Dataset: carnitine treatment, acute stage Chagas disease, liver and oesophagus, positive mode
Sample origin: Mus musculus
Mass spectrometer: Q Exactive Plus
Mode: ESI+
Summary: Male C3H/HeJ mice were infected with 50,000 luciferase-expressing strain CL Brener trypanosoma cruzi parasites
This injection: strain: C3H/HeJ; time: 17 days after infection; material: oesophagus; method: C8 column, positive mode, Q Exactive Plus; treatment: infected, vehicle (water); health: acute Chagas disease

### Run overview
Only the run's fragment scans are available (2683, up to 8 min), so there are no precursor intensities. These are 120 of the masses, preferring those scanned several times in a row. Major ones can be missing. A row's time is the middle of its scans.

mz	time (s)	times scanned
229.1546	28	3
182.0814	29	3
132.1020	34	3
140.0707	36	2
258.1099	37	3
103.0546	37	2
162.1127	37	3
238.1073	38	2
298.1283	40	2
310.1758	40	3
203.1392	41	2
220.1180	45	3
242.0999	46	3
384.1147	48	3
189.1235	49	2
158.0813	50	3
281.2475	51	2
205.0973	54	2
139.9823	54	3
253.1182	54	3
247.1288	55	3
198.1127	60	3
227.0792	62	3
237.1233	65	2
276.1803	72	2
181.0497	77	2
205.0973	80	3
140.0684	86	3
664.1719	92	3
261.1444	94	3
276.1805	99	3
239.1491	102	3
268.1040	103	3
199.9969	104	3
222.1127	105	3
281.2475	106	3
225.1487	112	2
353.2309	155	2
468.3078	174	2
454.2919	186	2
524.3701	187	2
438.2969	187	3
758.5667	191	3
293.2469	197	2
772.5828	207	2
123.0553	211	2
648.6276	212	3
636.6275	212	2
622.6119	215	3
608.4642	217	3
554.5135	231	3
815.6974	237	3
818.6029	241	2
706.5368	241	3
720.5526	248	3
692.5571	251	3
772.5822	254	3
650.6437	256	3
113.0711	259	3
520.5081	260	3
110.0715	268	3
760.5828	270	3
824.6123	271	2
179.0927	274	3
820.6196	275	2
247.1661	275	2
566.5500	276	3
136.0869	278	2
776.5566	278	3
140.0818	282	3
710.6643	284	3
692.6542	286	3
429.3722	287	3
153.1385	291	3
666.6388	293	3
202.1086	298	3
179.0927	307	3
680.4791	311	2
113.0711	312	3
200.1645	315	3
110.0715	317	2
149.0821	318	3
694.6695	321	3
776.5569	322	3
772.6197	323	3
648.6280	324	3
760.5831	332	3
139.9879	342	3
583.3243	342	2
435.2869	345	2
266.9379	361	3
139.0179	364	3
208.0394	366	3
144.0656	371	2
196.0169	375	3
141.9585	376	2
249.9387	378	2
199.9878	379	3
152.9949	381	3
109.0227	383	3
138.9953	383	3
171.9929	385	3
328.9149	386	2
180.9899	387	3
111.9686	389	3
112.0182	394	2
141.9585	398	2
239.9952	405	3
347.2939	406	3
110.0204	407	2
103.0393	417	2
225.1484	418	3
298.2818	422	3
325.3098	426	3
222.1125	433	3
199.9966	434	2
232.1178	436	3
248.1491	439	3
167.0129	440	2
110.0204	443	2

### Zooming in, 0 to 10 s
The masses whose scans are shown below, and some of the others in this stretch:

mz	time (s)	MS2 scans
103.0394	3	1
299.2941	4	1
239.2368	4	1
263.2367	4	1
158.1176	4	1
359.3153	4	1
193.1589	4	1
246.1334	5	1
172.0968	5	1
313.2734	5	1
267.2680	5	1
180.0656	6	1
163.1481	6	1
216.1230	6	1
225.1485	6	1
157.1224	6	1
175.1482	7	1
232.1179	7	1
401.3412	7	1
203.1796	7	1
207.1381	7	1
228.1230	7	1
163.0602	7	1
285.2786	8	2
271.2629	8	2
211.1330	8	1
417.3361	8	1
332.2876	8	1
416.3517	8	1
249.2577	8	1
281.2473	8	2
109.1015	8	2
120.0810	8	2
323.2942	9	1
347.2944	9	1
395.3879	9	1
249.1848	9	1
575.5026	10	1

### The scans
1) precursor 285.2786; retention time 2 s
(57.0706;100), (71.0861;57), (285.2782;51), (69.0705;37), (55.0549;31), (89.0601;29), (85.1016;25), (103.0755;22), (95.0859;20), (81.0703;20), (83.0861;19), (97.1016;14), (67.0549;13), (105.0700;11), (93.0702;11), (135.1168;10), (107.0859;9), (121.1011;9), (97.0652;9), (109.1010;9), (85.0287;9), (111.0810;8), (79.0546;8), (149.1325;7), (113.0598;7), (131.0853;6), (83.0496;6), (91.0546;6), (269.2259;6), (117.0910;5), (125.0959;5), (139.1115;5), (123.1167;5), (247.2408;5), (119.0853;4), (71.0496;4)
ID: Composition C18H37O2+; not identified further. (p = 1.00). Class: Fatty Acyls.
Peaks: 55.0549 C4H7+ | 57.0706 C4H9+ | 67.0549 C5H7+ | 69.0705 C5H9+ | 71.0496 C4H7O+ | 71.0861 C5H11+ | 79.0546 C6H7+ | 81.0703 C6H9+ | 83.0496 C5H7O+ | 83.0861 C6H11+ | 85.1016 C6H13+ | 93.0702 C7H9+ | 95.0859 C7H11+ | 97.0652 C6H9O+ | 97.1016 C7H13+ | 103.0755 C5H11O2+ | 107.0859 C8H11+ | 109.1010 C8H13+ | 111.0810 C7H11O+ | 117.0910 C6H13O2+ | 121.1011 C9H13+ | 123.1167 C9H15+ | 125.0959 C8H13O+ | 135.1168 C10H15+ | 139.1115 C9H15O+ | 149.1325 C11H17+ | 285.2782 C18H37O2+ precursor

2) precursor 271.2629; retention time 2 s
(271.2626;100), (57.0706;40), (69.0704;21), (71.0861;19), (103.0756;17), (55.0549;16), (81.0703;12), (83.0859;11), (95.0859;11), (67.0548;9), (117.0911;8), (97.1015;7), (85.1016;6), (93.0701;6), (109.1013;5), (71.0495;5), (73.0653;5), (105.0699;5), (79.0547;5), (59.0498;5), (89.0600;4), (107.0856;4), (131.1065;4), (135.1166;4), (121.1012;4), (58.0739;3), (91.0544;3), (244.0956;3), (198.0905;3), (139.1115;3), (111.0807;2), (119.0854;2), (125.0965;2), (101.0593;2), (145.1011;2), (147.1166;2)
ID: Ion C17H35O2+, likely [M+H]+ of C17H34O2; structure open. (p = 0.97). Class: Fatty Acyls.
Ranked candidates for C17H34O2 [M+H]+: Methyl hexadecanoate, CCCCCCCCCCCCCCCC(=O)OC 0.21 | not listed 0.79
Peaks: 55.0549 C4H7+ | 57.0706 C4H9+ | 59.0498 C3H7O+ | 67.0548 C5H7+ | 69.0704 C5H9+ | 71.0495 C4H7O+ | 71.0861 C5H11+ | 73.0653 C4H9O+ | 79.0547 C6H7+ | 81.0703 C6H9+ | 83.0859 C6H11+ | 85.1016 C6H13+ | 93.0701 C7H9+ | 95.0859 C7H11+ | 97.1015 C7H13+ | 101.0593 C5H9O2+ | 103.0756 C5H11O2+ | 107.0856 C8H11+ | 109.1013 C8H13+ | 111.0807 C7H11O+ | 117.0911 C6H13O2+ | 121.1012 C9H13+ | 125.0965 C8H13O+ | 131.1065 C7H15O2+ | 135.1166 C10H15+ | 139.1115 C9H15O+ | 271.2626 C17H35O2+ precursor

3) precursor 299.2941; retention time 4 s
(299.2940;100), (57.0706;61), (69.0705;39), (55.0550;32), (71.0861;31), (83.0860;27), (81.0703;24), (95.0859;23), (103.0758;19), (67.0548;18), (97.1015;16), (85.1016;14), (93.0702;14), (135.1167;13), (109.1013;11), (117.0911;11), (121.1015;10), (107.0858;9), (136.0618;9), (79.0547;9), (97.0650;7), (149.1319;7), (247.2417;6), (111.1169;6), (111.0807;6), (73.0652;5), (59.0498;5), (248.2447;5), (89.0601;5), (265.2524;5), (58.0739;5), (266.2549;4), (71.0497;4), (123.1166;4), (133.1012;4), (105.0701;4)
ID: Ion C19H39O2+, likely [M+H]+ of C19H38O2; structure open. (p = 0.98). Class: Fatty Acyls.
Peaks: 55.0550 C4H7+ | 57.0706 C4H9+ | 59.0498 C3H7O+ | 67.0548 C5H7+ | 69.0705 C5H9+ | 71.0497 C4H7O+ | 71.0861 C5H11+ | 73.0652 C4H9O+ | 79.0547 C6H7+ | 81.0703 C6H9+ | 83.0860 C6H11+ | 85.1016 C6H13+ | 93.0702 C7H9+ | 95.0859 C7H11+ | 97.0650 C6H9O+ | 97.1015 C7H13+ | 103.0758 C5H11O2+ | 107.0858 C8H11+ | 109.1013 C8H13+ | 111.0807 C7H11O+ | 111.1169 C8H15+ | 117.0911 C6H13O2+ | 121.1015 C9H13+ | 123.1166 C9H15+ | 135.1167 C10H15+ | 149.1319 C11H17+ | 247.2417 C18H31+ | 265.2524 C18H33O+ | 299.2940 C19H39O2+ precursor

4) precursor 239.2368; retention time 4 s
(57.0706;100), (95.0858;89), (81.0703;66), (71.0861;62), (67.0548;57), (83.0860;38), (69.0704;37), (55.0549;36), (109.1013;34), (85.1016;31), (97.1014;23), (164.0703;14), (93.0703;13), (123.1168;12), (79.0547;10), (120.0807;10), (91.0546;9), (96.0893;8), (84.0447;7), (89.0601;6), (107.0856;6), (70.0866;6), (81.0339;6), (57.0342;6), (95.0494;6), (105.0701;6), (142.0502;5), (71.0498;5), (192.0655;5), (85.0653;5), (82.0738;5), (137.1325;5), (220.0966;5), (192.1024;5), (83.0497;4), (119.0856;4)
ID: Precursor ion composition C16H31O+; no structure assigned.
Peaks: 55.0549 C4H7+ | 57.0342 C3H5O+ | 57.0706 C4H9+ | 67.0548 C5H7+ | 69.0704 C5H9+ | 71.0498 C4H7O+ | 71.0861 C5H11+ | 79.0547 C6H7+ | 81.0703 C6H9+ | 83.0497 C5H7O+ | 83.0860 C6H11+ | 85.0653 C5H9O+ | 85.1016 C6H13+ | 93.0703 C7H9+ | 95.0858 C7H11+ | 97.1014 C7H13+ | 107.0856 C8H11+ | 109.1013 C8H13+ | 123.1168 C9H15+ | 137.1325 C10H17+

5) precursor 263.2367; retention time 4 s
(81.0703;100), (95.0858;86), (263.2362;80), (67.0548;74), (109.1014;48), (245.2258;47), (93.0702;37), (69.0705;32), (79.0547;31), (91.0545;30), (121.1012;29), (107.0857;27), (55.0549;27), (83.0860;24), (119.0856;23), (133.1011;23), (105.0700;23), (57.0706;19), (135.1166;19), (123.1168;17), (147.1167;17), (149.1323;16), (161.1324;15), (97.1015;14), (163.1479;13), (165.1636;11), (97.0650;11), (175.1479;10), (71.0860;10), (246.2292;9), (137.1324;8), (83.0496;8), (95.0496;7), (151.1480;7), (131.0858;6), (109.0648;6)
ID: Composition C18H31O+; not identified further. (p = 1.00). Class: Fatty Acyls.
Peaks: 55.0549 C4H7+ | 57.0706 C4H9+ | 67.0548 C5H7+ | 69.0705 C5H9+ | 71.0860 C5H11+ | 79.0547 C6H7+ | 81.0703 C6H9+ | 83.0496 C5H7O+ | 83.0860 C6H11+ | 91.0545 C7H7+ | 93.0702 C7H9+ | 95.0496 C6H7O+ | 95.0858 C7H11+ | 97.0650 C6H9O+ | 97.1015 C7H13+ | 105.0700 C8H9+ | 107.0857 C8H11+ | 109.0648 C7H9O+ | 109.1014 C8H13+ | 119.0856 C9H11+ | 121.1012 C9H13+ | 123.1168 C9H15+ | 131.0858 C10H11+ | 133.1011 C10H13+ | 135.1166 C10H15+ | 137.1324 C10H17+ | 147.1167 C11H15+ | 149.1323 C11H17+ | 151.1480 C11H19+ | 161.1324 C12H17+ | 163.1479 C12H19+ | 165.1636 C12H21+ (loss of C6H10O) | 175.1479 C13H19+ (loss of C5H12O) | 245.2258 C18H29+ (loss of H2O) | 263.2362 C18H31O+ precursor

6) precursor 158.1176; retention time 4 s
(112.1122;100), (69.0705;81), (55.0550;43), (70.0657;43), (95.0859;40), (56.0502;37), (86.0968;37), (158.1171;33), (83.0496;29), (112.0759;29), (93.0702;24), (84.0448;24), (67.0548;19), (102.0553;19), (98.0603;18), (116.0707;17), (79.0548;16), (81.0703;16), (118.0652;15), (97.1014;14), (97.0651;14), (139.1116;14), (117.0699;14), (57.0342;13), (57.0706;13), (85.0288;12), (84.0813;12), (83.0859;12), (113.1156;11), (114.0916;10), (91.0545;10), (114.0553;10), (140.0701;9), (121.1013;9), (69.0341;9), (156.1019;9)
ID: Ion C8H16NO2+, likely [M+H]+ of C8H15NO2; structure open. (p = 0.82).
Ranked candidates for C8H15NO2 [M+H]+: 2-iminooctanoic acid, CCCCCCC(=N)C(=O)O 0.40 | not listed 0.60
Peaks: 55.0550 C4H7+ | 56.0502 C3H6N+ | 57.0342 C3H5O+ | 57.0706 C4H9+ | 67.0548 C5H7+ (loss of C3H9NO2) | 69.0341 C4H5O+ (loss of C4H11NO) | 69.0705 C5H9+ (loss of C3H7NO2) | 70.0657 C4H8N+ (loss of C4H8O2) | 79.0548 C6H7+ | 81.0703 C6H9+ (loss of C2H7NO2) | 83.0496 C5H7O+ (loss of C3H9NO) | 83.0859 C6H11+ (loss of C2H5NO2) | 84.0448 C4H6NO+ (loss of C4H10O) | 84.0813 C5H10N+ (loss of C3H6O2) | 85.0288 C4H5O2+ (loss of C4H11N) | 86.0968 C5H12N+ (loss of C3H4O2) | 91.0545 C7H7+ | 93.0702 C7H9+ | 95.0859 C7H11+ (loss of CH5NO2) | 97.0651 C6H9O+ (loss of C2H7NO) | 97.1014 C7H13+ (loss of CH3NO2) | 98.0603 C5H8NO+ (loss of C3H8O) | 102.0553 C4H8NO2+ (loss of C4H8) | 112.0759 C6H10NO+ (loss of C2H6O) | 112.1122 C7H14N+ (loss of CH2O2) | 114.0553 C5H8NO2+ (loss of C3H8) | 114.0916 C6H12NO+ (loss of C2H4O) | 116.0707 C5H10NO2+ (loss of C3H6) | 158.1171 C8H16NO2+ precursor

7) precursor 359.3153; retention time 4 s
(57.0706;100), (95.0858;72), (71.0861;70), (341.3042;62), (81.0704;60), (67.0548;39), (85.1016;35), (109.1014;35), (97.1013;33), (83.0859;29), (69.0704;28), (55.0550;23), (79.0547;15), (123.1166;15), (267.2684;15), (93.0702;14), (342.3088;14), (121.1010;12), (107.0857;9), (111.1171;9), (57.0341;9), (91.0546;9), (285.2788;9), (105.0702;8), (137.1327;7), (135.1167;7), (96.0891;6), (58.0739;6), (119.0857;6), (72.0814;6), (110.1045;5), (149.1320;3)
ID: Ion C21H43O4+, likely [M+H]+ of C21H42O4; structure open. (p = 0.97). Class: Glycerolipids.
Peaks: 55.0550 C4H7+ | 57.0341 C3H5O+ | 57.0706 C4H9+ | 67.0548 C5H7+ | 69.0704 C5H9+ | 71.0861 C5H11+ | 79.0547 C6H7+ | 81.0704 C6H9+ | 83.0859 C6H11+ | 85.1016 C6H13+ | 91.0546 C7H7+ | 93.0702 C7H9+ | 95.0858 C7H11+ | 97.1013 C7H13+ | 105.0702 C8H9+ | 107.0857 C8H11+ | 109.1014 C8H13+ | 111.1171 C8H15+ | 119.0857 C9H11+ | 121.1010 C9H13+ | 123.1166 C9H15+ | 135.1167 C10H15+ | 137.1327 C10H17+ | 267.2684 C18H35O+ (loss of C3H8O3) | 285.2788 C18H37O2+ (loss of C3H6O2) | 341.3042 C21H41O3+ (loss of H2O)

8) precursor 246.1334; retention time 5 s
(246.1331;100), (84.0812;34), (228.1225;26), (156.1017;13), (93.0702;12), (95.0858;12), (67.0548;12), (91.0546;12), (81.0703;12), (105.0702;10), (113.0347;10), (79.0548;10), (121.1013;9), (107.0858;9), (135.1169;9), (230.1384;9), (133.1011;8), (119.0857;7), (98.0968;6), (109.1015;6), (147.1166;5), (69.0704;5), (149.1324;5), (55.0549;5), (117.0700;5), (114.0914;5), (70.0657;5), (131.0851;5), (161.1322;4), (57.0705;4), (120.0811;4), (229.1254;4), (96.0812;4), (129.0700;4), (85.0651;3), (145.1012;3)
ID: Ion formula probably C11H20NO5+. (p = 0.78).
Peaks: 55.0549 C4H7+ | 57.0705 C4H9+ | 67.0548 C5H7+ | 69.0704 C5H9+ | 70.0657 C4H8N+ | 79.0548 C6H7+ | 81.0703 C6H9+ | 84.0812 C5H10N+ | 85.0651 C5H9O+ | 91.0546 C7H7+ | 93.0702 C7H9+ | 95.0858 C7H11+ | 96.0812 C6H10N+ | 98.0968 C6H12N+ | 105.0702 C8H9+ | 107.0858 C8H11+ | 109.1015 C8H13+ | 114.0914 C6H12NO+ | 117.0700 C9H9+ | 119.0857 C9H11+ | 120.0811 C8H10N+ | 121.1013 C9H13+ | 129.0700 C10H9+ | 131.0851 C10H11+ | 133.1011 C10H13+ | 135.1169 C10H15+ | 156.1017 C8H14NO2+ (loss of C3H6O3) | 228.1225 C11H18NO4+ (loss of H2O) | 246.1331 C11H20NO5+ precursor

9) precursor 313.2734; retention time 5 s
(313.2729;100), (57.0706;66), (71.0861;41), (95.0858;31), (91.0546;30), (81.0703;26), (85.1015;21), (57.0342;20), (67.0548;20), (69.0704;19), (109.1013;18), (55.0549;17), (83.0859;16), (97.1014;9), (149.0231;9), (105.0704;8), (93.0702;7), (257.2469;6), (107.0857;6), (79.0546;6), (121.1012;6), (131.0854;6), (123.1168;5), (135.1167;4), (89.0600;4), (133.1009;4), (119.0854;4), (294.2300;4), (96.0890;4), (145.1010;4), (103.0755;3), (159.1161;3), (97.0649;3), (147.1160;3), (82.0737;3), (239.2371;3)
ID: Composition C19H37O3+; not identified further. (p = 1.00). Class: Glycerolipids.
Peaks: 55.0549 C4H7+ | 57.0342 C3H5O+ | 57.0706 C4H9+ | 67.0548 C5H7+ | 69.0704 C5H9+ | 71.0861 C5H11+ | 79.0546 C6H7+ | 81.0703 C6H9+ | 83.0859 C6H11+ | 85.1015 C6H13+ | 91.0546 C7H7+ | 93.0702 C7H9+ | 95.0858 C7H11+ | 97.0649 C6H9O+ | 97.1014 C7H13+ | 103.0755 C5H11O2+ | 105.0704 C8H9+ | 107.0857 C8H11+ | 109.1013 C8H13+ | 119.0854 C9H11+ | 121.1012 C9H13+ | 123.1168 C9H15+ | 131.0854 C10H11+ | 133.1009 C10H13+ | 135.1167 C10H15+ | 145.1010 C11H13+ | 239.2371 C16H31O+ (loss of C3H6O2) | 257.2469 C16H33O2+ (loss of C3H4O) | 313.2729 C19H37O3+ precursor

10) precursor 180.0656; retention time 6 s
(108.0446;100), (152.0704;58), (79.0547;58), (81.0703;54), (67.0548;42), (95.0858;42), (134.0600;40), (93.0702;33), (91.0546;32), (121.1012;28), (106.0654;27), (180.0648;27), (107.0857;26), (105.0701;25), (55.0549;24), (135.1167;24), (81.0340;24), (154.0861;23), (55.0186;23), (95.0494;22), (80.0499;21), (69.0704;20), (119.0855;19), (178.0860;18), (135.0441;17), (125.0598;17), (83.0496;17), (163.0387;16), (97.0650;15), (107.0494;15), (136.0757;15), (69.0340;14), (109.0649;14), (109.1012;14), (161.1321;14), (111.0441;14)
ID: Ion formula probably C9H10NO3+. (p = 0.83).
Ranked candidates for C9H11NO4 [M+H-H2O]+: dopa, NC(Cc1ccc(O)c(O)c1)C(=O)O 0.10 | not listed 0.90
Peaks: 55.0186 C3H3O+ | 55.0549 C4H7+ | 67.0548 C5H7+ | 69.0340 C4H5O+ | 79.0547 C6H7+ | 80.0499 C5H6N+ | 81.0340 C5H5O+ (loss of C4H5NO2) | 81.0703 C6H9+ (loss of C3HNO3) | 83.0496 C5H7O+ (loss of C4H3NO2) | 91.0546 C7H7+ (loss of C2H3NO3) | 93.0702 C7H9+ (loss of C2HNO3) | 95.0494 C6H7O+ (loss of C3H3NO2) | 97.0650 C6H9O+ (loss of C3HNO2) | 105.0701 C8H9+ (loss of CHNO3) | 106.0654 C7H8N+ (loss of C2H2O3) | 107.0494 C7H7O+ (loss of C2H3NO2) | 108.0446 C6H6NO+ (loss of C3H4O2) | 109.0649 C7H9O+ (loss of C2HNO2) | 111.0441 C6H7O2+ (loss of C3H3NO) | 125.0598 C7H9O2+ (loss of C2HNO) | 134.0600 C8H8NO+ (loss of CH2O2) | 135.0441 C8H7O2+ (loss of CH3NO) | 136.0757 C8H10NO+ (loss of CO2) | 152.0704 C8H10NO2+ (loss of CO) | 163.0387 C9H7O3+ (loss of NH3) | 180.0648 C9H10NO3+ precursor

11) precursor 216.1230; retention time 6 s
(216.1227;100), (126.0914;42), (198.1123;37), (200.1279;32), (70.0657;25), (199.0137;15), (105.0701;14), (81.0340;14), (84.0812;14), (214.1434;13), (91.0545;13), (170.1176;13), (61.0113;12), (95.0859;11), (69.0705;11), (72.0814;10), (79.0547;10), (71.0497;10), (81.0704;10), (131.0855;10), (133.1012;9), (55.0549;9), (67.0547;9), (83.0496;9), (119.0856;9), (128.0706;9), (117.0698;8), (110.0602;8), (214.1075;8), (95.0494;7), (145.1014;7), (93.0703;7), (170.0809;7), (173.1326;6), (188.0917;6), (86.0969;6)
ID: Composition C10H18NO4+; not identified further. (p = 0.99).
Peaks: 55.0549 C4H7+ | 67.0547 C5H7+ | 69.0705 C5H9+ | 70.0657 C4H8N+ | 71.0497 C4H7O+ | 72.0814 C4H10N+ | 79.0547 C6H7+ | 81.0340 C5H5O+ | 81.0704 C6H9+ | 83.0496 C5H7O+ | 84.0812 C5H10N+ | 86.0969 C5H12N+ | 91.0545 C7H7+ | 93.0703 C7H9+ | 95.0494 C6H7O+ | 95.0859 C7H11+ | 105.0701 C8H9+ | 110.0602 C6H8NO+ | 117.0698 C9H9+ | 119.0856 C9H11+ | 126.0914 C7H12NO+ (loss of C3H6O3) | 128.0706 C6H10NO2+ (loss of C4H8O2) | 170.0809 C8H12NO3+ (loss of C2H6O) | 170.1176 C9H16NO2+ (loss of CH2O2) | 188.0917 C8H14NO4+ (loss of C2H4) | 198.1123 C10H16NO3+ (loss of H2O) | 216.1227 C10H18NO4+ precursor

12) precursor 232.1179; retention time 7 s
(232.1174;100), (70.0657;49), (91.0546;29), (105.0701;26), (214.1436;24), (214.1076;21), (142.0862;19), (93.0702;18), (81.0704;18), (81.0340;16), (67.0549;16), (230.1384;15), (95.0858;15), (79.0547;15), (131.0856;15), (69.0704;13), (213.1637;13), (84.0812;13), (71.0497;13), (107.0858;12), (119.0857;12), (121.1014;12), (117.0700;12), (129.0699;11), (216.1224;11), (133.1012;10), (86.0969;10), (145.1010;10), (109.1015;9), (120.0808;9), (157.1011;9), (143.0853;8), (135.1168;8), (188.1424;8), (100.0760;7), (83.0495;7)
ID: Composition C10H18NO5+; not identified further. This ion alone may not settle the call. (p = 0.92).
Peaks: 67.0549 C5H7+ | 69.0704 C5H9+ | 70.0657 C4H8N+ | 71.0497 C4H7O+ | 79.0547 C6H7+ | 81.0340 C5H5O+ | 81.0704 C6H9+ | 83.0495 C5H7O+ | 84.0812 C5H10N+ | 86.0969 C5H12N+ | 91.0546 C7H7+ | 93.0702 C7H9+ | 95.0858 C7H11+ | 100.0760 C5H10NO+ | 105.0701 C8H9+ | 107.0858 C8H11+ | 109.1015 C8H13+ | 117.0700 C9H9+ | 119.0857 C9H11+ | 120.0808 C8H10N+ | 121.1014 C9H13+ | 142.0862 C7H12NO2+ (loss of C3H6O3) | 214.1076 C10H16NO4+ (loss of H2O) | 232.1174 C10H18NO5+ precursor

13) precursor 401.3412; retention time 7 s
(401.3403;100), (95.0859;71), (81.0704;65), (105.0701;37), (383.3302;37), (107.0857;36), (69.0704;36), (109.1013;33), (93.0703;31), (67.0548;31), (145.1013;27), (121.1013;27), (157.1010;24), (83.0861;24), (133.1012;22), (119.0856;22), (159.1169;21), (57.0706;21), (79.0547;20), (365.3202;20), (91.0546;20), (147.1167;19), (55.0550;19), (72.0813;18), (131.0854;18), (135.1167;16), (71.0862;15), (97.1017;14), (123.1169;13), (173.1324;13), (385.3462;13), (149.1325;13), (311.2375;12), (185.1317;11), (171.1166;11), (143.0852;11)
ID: Composition C27H45O2+; not identified further. (p = 1.00). Class: Steroids and steroid derivatives.
Peaks: 55.0550 C4H7+ | 57.0706 C4H9+ | 67.0548 C5H7+ | 69.0704 C5H9+ | 71.0862 C5H11+ | 79.0547 C6H7+ | 81.0704 C6H9+ | 83.0861 C6H11+ | 91.0546 C7H7+ | 93.0703 C7H9+ | 95.0859 C7H11+ | 97.1017 C7H13+ | 105.0701 C8H9+ | 107.0857 C8H11+ | 109.1013 C8H13+ | 119.0856 C9H11+ | 121.1013 C9H13+ | 123.1169 C9H15+ | 131.0854 C10H11+ | 133.1012 C10H13+ | 135.1167 C10H15+ | 143.0852 C11H11+ | 145.1013 C11H13+ | 147.1167 C11H15+ | 149.1325 C11H17+ | 157.1010 C12H13+ | 159.1169 C12H15+ | 171.1166 C13H15+ | 173.1324 C13H17+ | 365.3202 C27H41+ (loss of 2 H2O) | 383.3302 C27H43O+ (loss of H2O) | 401.3403 C27H45O2+ precursor

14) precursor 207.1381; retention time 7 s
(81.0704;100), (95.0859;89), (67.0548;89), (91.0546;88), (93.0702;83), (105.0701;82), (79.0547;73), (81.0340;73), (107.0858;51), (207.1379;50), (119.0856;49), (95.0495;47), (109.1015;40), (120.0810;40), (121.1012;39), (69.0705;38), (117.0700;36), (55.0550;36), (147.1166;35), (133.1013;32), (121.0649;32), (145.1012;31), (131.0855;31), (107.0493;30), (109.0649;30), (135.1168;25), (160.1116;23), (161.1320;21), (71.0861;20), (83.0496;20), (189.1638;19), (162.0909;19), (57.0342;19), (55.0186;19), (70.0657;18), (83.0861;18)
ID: Level 4: C13H19O2+.
Peaks: 55.0186 C3H3O+ | 55.0550 C4H7+ | 57.0342 C3H5O+ | 67.0548 C5H7+ | 69.0705 C5H9+ | 71.0861 C5H11+ | 79.0547 C6H7+ | 81.0340 C5H5O+ | 81.0704 C6H9+ | 83.0496 C5H7O+ | 83.0861 C6H11+ | 91.0546 C7H7+ | 93.0702 C7H9+ | 95.0495 C6H7O+ | 95.0859 C7H11+ | 105.0701 C8H9+ | 107.0493 C7H7O+ | 107.0858 C8H11+ | 109.0649 C7H9O+ (loss of C6H10O) | 109.1015 C8H13+ (loss of C5H6O2) | 117.0700 C9H9+ (loss of C4H10O2) | 119.0856 C9H11+ (loss of C4H8O2) | 121.0649 C8H9O+ (loss of C5H10O) | 121.1012 C9H13+ (loss of C4H6O2) | 131.0855 C10H11+ (loss of C3H8O2) | 133.1013 C10H13+ (loss of C3H6O2) | 135.1168 C10H15+ (loss of C3H4O2) | 145.1012 C11H13+ (loss of C2H6O2) | 147.1166 C11H15+ (loss of C2H4O2) | 161.1320 C12H17+ (loss of CH2O2) | 207.1379 C13H19O2+ precursor

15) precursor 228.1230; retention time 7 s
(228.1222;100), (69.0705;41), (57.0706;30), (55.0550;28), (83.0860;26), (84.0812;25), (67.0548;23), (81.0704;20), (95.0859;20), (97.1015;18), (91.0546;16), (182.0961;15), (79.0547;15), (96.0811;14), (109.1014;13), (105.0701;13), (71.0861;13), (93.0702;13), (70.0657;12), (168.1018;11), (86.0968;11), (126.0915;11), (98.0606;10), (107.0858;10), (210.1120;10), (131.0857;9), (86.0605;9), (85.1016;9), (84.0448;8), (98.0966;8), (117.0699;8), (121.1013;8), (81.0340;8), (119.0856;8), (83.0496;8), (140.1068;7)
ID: Composition C11H18NO4+; not identified further. (p = 0.92).
Peaks: 55.0550 C4H7+ | 57.0706 C4H9+ | 67.0548 C5H7+ | 69.0705 C5H9+ | 71.0861 C5H11+ | 79.0547 C6H7+ | 81.0340 C5H5O+ | 81.0704 C6H9+ | 83.0496 C5H7O+ | 83.0860 C6H11+ | 85.1016 C6H13+ | 91.0546 C7H7+ | 93.0702 C7H9+ | 95.0859 C7H11+ | 97.1015 C7H13+ | 105.0701 C8H9+ | 107.0858 C8H11+ | 109.1014 C8H13+ | 117.0699 C9H9+ | 119.0856 C9H11+ | 121.1013 C9H13+ | 131.0857 C10H11+ | 168.1018 C9H14NO2+ (loss of C2H4O2) | 210.1120 C11H16NO3+ (loss of H2O) | 228.1222 C11H18NO4+ precursor

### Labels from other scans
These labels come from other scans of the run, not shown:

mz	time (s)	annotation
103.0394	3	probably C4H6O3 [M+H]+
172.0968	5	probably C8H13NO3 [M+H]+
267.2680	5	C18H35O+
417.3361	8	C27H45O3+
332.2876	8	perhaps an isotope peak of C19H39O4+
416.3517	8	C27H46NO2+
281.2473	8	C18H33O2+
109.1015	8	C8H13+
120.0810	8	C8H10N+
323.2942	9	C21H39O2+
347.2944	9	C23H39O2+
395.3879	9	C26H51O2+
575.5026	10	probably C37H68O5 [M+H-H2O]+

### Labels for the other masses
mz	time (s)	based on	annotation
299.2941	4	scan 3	probably C19H38O2 [M+H]+
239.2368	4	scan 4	C16H31O+
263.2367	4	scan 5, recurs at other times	C18H31O+ (perhaps background, or a peak's tail)
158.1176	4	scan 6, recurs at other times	probably C8H15NO2 [M+H]+ (perhaps background, or a peak's tail)
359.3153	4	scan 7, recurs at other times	probably C21H42O4 [M+H]+ (perhaps background, or a peak's tail)
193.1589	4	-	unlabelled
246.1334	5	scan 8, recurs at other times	tentatively C11H20NO5+ (perhaps background, or a peak's tail)
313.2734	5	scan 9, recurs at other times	C19H37O3+ (perhaps background, or a peak's tail)
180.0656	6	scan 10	tentatively C9H10NO3+
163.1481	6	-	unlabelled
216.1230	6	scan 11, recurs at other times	C10H18NO4+ (perhaps background, or a peak's tail)
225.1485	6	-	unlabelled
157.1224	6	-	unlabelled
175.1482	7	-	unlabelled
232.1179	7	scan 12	probably C10H18NO5+
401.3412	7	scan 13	C27H45O2+
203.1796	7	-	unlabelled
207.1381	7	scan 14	C13H19O2+
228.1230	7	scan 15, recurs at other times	C11H18NO4+ (perhaps background, or a peak's tail)
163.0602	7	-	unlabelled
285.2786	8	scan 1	C18H37O2+
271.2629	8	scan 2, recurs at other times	probably C17H34O2 [M+H]+ (perhaps background, or a peak's tail)
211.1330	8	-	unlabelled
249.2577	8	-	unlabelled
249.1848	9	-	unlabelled